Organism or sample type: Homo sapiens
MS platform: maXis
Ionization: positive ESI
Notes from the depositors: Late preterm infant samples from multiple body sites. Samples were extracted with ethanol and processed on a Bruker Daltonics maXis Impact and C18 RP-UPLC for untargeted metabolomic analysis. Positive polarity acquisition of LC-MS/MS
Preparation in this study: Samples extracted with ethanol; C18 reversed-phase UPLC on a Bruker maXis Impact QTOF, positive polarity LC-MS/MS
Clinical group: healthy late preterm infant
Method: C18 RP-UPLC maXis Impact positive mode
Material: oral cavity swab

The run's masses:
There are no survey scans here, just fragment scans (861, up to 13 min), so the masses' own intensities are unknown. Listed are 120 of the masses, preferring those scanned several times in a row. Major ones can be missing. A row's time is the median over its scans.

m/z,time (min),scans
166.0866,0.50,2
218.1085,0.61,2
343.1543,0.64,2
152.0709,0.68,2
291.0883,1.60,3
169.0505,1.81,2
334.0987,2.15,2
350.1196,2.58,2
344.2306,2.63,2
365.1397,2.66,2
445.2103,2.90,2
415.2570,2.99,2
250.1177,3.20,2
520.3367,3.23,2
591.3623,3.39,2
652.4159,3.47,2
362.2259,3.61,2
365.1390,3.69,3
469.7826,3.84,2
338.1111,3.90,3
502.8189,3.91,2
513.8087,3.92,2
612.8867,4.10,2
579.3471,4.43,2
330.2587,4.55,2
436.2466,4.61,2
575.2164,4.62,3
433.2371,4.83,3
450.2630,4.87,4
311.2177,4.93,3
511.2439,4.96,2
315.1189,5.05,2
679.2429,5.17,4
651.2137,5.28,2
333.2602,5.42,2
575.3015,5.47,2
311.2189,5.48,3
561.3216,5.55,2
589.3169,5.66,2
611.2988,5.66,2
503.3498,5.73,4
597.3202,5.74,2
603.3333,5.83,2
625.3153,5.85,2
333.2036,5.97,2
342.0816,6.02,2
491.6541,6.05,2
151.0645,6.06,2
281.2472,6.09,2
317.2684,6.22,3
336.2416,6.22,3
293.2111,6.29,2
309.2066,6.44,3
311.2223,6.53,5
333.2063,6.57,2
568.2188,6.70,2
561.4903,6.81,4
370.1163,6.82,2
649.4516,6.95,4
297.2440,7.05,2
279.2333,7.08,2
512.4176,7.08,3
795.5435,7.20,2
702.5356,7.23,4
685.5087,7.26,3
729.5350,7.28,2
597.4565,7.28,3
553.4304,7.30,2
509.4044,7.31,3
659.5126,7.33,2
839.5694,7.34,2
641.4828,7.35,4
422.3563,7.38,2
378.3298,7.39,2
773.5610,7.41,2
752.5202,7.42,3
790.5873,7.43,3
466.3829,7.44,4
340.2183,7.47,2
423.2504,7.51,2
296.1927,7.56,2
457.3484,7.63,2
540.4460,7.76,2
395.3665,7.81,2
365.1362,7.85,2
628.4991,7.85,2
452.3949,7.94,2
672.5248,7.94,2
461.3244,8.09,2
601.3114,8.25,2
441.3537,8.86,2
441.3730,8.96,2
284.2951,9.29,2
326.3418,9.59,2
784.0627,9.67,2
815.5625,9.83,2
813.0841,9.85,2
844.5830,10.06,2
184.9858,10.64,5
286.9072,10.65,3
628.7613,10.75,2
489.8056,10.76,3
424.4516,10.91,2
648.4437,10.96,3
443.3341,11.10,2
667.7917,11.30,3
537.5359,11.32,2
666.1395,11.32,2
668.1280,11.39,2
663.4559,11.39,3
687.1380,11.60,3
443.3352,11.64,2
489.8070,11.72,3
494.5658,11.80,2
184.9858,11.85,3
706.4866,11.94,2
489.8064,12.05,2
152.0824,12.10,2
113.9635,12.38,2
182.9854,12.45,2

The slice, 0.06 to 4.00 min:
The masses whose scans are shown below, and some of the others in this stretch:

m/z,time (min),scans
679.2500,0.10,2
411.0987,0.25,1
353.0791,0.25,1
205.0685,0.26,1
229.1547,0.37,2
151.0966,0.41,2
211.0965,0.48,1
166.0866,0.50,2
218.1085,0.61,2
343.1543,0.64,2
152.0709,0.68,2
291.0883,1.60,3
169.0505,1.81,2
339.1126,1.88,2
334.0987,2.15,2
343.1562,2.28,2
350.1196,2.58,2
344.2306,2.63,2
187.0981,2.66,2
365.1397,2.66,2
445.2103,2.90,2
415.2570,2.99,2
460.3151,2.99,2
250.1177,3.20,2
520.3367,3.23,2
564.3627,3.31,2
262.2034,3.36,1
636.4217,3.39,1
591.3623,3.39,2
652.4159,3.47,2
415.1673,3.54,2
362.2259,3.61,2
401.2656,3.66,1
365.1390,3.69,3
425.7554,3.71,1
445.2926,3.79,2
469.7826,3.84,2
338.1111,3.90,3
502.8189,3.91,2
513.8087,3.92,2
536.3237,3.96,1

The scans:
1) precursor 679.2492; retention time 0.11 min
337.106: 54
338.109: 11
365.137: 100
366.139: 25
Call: Candidate ion formulas, none certain: C29H43O18+, score 0.41.

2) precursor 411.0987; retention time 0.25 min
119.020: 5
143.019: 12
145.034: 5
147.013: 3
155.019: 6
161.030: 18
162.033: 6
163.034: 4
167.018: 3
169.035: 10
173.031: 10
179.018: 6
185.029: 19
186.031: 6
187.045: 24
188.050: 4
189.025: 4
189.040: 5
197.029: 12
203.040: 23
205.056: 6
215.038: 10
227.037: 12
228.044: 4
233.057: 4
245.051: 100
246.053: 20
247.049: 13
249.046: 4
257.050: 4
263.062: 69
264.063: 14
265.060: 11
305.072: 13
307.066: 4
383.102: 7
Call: Candidate ion formulas, none certain: C16H19N4O7S+, score 0.13.

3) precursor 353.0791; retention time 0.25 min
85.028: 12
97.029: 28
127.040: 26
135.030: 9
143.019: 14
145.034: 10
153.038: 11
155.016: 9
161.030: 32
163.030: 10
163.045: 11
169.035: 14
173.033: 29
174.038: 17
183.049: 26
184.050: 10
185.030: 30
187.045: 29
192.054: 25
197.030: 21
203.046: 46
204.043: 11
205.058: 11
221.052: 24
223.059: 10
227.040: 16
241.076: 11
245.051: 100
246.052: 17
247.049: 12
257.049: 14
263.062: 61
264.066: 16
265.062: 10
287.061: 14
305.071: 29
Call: Best ion formula, uncertain: C15H23NaO2PS2+. This scan alone may not settle the call.

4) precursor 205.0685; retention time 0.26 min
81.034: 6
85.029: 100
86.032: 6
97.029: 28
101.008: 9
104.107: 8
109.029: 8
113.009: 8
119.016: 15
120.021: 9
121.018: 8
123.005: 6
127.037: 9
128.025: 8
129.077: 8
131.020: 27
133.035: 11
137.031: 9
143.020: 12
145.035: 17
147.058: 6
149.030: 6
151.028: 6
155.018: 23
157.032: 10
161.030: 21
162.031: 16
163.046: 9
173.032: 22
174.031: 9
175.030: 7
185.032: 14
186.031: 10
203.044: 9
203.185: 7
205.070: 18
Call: Best ion formula, uncertain: C6H14NaO6+. This scan alone may not settle the call. Much of the strong signal is not assigned to this ion.

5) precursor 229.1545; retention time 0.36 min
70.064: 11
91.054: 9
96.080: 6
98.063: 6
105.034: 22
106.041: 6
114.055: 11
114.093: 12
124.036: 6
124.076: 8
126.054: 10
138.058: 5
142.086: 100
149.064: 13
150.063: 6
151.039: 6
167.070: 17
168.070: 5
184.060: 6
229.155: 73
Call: Ion formula C11H21N2O3+; adduct and structure open. This scan alone may not settle the call.
Assigned peaks: 229.155 C11H21N2O3+ precursor | 142.086 C7H12NO2+ (C4H9NO lost) | 124.076 C7H10NO+ | 114.055 C5H8NO2+ | 105.034 C7H5O+ | 96.080 C6H10N+ | 91.054 C7H7+ | 70.064 C4H8N+

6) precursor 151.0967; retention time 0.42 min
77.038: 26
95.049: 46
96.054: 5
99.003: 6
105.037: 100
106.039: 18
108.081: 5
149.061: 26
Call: Ion formula C6H15O4+; adduct and structure open. Much of the strong signal is not assigned to this ion.

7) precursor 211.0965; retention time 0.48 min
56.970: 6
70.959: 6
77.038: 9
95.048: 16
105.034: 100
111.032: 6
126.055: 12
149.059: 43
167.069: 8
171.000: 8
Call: C11H15O4+; most likely C11H14O4 as [M+H]+. No structure assigned. This scan alone may not settle the call.
Possible structures for C11H14O4 [M+H]+ (probability): 2-(2-Hydroxyethoxy)ethyl benzoate, O=C(OCCOCCO)c1ccccc1, p=0.21 | not listed, p=0.79
Assigned peaks: 149.059 C9H9O2+ (C2H6O2 lost) | 105.034 C7H5O+ | 77.038 C6H5+

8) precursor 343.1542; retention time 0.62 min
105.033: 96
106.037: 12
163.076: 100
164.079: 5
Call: [M+H]+ of C20H22O5; best candidate, uncertain: Di(propylene glycol) dibenzoate, CC(COCC(C)OC(=O)c1ccccc1)OC(=O)c1ccccc1.
Possible structures for C20H22O5 [M+H]+ (probability): Di(propylene glycol) dibenzoate, CC(COCC(C)OC(=O)c1ccccc1)OC(=O)c1ccccc1, p=0.61 | 2-(2-benzoyloxypropoxy)propyl benzoate, CC(COC(=O)c1ccccc1)OCC(C)OC(=O)c1ccccc1, p=0.11 | 3-(3-benzoyloxypropoxy)propyl benzoate, O=C(OCCCOCCCOC(=O)c1ccccc1)c1ccccc1, p=0.10 | 2-(1-benzoyloxypropan-2-yloxy)propyl benzoate, CC(COC(=O)c1ccccc1)OC(C)COC(=O)c1ccccc1, p=0.09 | not listed, p=0.09
Assigned peaks: 163.076 C10H11O2+ | 105.033 C7H5O+

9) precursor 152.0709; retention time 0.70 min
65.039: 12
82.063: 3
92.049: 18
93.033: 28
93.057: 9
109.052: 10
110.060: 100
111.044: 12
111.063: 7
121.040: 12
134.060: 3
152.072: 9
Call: Likely Acetaminophen, CC(=O)Nc1ccc(O)cc1 (C8H9NO2, [M+H]+).
Possible structures for C8H9NO2 [M+H]+ (probability): Acetaminophen, CC(=O)Nc1ccc(O)cc1, p=0.89 | not listed, p=0.11
Assigned peaks: 152.072 C8H10NO2+ precursor | 111.044 C6H7O2+ (C2H3N lost) | 110.060 C6H8NO+ (C2H2O lost) | 93.033 C6H5O+ (C2H5NO lost) | 92.049 C6H6N+ (C2H4O2 lost) | 65.039 C5H5+ (C3H5NO2 lost)

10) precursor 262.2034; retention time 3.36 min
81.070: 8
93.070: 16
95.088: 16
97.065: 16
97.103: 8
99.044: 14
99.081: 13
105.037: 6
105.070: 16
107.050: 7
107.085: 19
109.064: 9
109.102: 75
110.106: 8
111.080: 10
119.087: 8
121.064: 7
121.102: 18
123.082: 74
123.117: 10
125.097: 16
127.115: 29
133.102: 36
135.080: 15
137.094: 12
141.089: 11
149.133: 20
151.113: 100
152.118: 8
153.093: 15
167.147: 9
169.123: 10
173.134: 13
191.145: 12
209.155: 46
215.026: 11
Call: C13H28NO4+; most likely C13H24O4 as [M+NH4]+. No structure assigned.
Assigned peaks: 209.155 C13H21O2+ (2 H2O + NH3 lost) | 191.145 C13H19O+ | 173.134 C13H17+ | 169.123 C10H17O2+ | 151.113 C10H15O+ | 149.133 C11H17+ | 135.080 C9H11O+ | 133.102 C10H13+ | 125.097 C8H13O+ | 123.117 C9H15+ | 123.082 C8H11O+ | 121.102 C9H13+ | 119.087 C9H11+ | 111.080 C7H11O+ | 109.102 C8H13+ | 109.064 C7H9O+ | 107.085 C8H11+ | 107.050 C7H7O+ | 105.070 C8H9+ | 99.081 C6H11O+ | 99.044 C5H7O2+ | 97.103 C7H13+ | 97.065 C6H9O+ | 93.070 C7H9+ | 81.070 C6H9+

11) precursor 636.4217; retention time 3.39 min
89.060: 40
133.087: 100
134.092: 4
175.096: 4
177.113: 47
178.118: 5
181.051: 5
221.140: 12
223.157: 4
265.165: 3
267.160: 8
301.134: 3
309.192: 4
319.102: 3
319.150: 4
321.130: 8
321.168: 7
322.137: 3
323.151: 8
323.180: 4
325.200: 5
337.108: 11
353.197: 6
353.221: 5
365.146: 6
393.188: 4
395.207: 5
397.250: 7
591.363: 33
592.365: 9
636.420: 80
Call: C28H62NO14+; most likely C28H58O14 as [M+NH4]+. No structure assigned.
Possible structures for C28H58O14 [M+NH4]+ (probability): CCOCCOCCOCCOCCOCCOCCOCCOCCOCCOCCOCCOCCOCCO, p=0.44 | not listed, p=0.56
Assigned peaks: 636.420 C28H62NO14+ precursor | 591.363 C26H55O14+ (C2H7N lost) | 325.200 C18H29O5+ | 323.151 C17H23O6+ | 267.160 C15H23O4+ | 221.140 C10H21O5+ | 181.051 C9H9O4+ | 177.113 C8H17O4+ | 133.087 C6H13O3+ | 89.060 C4H9O2+

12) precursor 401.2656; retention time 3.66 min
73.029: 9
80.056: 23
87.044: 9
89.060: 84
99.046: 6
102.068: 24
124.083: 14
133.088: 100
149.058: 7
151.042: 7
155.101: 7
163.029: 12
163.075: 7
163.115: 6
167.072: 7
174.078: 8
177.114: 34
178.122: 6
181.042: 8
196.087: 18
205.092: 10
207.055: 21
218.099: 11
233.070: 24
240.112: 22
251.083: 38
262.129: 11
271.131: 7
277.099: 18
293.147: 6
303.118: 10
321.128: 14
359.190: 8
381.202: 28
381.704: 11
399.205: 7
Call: Small ions: 89.060 C4H9O2+, 87.044 C4H7O2+, 73.029 C3H5O2+. Often a marker: 89.060 (polyethylene glycol unit); isomers are possible.

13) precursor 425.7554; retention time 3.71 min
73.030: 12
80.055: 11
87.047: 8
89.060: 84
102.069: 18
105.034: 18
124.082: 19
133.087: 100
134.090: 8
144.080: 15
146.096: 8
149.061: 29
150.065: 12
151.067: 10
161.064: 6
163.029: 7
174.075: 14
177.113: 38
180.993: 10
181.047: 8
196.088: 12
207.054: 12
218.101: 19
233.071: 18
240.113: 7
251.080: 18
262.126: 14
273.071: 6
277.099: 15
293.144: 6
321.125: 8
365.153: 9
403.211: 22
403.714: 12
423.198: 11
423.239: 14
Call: Small ions: 89.060 C4H9O2+, 73.030 C3H5O2+. Often a marker: 89.060 (polyethylene glycol unit); isomers are possible.

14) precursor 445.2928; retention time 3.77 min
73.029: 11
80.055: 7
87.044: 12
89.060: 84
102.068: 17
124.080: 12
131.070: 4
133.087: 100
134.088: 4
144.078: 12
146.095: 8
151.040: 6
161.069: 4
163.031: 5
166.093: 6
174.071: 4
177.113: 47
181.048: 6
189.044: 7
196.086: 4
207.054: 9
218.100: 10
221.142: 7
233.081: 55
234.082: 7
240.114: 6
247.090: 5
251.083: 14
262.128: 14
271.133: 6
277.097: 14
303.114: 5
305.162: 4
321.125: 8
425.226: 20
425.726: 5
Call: Small ions: 89.060 C4H9O2+, 87.044 C4H7O2+, 73.029 C3H5O2+. Often a marker: 89.060 (polyethylene glycol unit); isomers are possible.

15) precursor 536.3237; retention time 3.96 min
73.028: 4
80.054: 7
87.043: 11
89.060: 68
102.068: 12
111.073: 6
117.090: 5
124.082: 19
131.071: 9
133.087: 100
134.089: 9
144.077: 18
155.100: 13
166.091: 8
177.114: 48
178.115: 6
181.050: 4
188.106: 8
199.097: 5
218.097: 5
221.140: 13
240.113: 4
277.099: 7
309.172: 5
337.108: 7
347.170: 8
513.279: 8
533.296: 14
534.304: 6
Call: Small ions: 89.060 C4H9O2+, 87.043 C4H7O2+. Often a marker: 89.060 (polyethylene glycol unit); isomers are possible.

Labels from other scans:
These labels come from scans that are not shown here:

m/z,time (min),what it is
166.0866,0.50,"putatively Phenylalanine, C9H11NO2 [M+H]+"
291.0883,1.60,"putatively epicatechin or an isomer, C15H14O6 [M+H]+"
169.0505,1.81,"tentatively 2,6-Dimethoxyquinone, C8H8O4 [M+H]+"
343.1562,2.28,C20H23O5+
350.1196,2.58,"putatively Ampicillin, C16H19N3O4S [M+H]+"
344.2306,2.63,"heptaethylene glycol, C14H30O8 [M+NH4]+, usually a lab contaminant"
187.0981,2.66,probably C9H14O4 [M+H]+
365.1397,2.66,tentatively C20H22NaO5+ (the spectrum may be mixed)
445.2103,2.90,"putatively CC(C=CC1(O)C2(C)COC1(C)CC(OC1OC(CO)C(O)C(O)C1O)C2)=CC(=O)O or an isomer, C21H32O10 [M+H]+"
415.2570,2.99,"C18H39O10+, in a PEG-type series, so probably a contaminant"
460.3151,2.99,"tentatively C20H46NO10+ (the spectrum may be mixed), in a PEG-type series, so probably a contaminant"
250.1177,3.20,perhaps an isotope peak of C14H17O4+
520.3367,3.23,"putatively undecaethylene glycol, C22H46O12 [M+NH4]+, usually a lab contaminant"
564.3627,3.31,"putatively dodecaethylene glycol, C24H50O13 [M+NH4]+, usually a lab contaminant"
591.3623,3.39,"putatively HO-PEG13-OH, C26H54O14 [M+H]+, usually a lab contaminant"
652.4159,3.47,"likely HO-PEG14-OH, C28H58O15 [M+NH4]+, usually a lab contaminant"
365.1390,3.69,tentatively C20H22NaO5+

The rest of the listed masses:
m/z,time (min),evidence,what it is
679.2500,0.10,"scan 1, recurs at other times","unknown (perhaps background, or a peak's tail)"
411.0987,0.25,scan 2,unknown
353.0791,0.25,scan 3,tentatively C15H23NaO2PS2+
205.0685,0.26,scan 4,tentatively C6H14NaO6+ (the spectrum may be mixed)
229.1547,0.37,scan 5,probably C11H21N2O3+
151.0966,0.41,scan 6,probably C6H15O4+ (the spectrum may be mixed)
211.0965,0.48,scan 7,probably C11H14O4 [M+H]+
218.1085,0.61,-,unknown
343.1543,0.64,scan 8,"tentatively Di(propylene glycol) dibenzoate, C20H22O5 [M+H]+, usually a lab contaminant"
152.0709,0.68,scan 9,"likely Acetaminophen, C8H9NO2 [M+H]+"
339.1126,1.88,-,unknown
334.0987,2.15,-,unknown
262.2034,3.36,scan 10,probably C13H24O4 [M+NH4]+
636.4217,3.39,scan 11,"probably C28H58O14 [M+NH4]+, in a PEG-type series, so probably a contaminant"
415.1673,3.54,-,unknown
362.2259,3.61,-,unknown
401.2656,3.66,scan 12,unknown
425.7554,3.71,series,"likely a PEG-type polymer or detergent, one of a series with steps of C2H4O"
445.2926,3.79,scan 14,unknown
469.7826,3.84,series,"likely a PEG-type polymer or detergent, one of a series with steps of C2H4O"
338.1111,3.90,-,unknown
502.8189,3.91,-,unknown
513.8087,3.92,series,"likely a PEG-type polymer or detergent, one of a series with steps of C2H4O"
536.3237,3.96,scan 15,unknown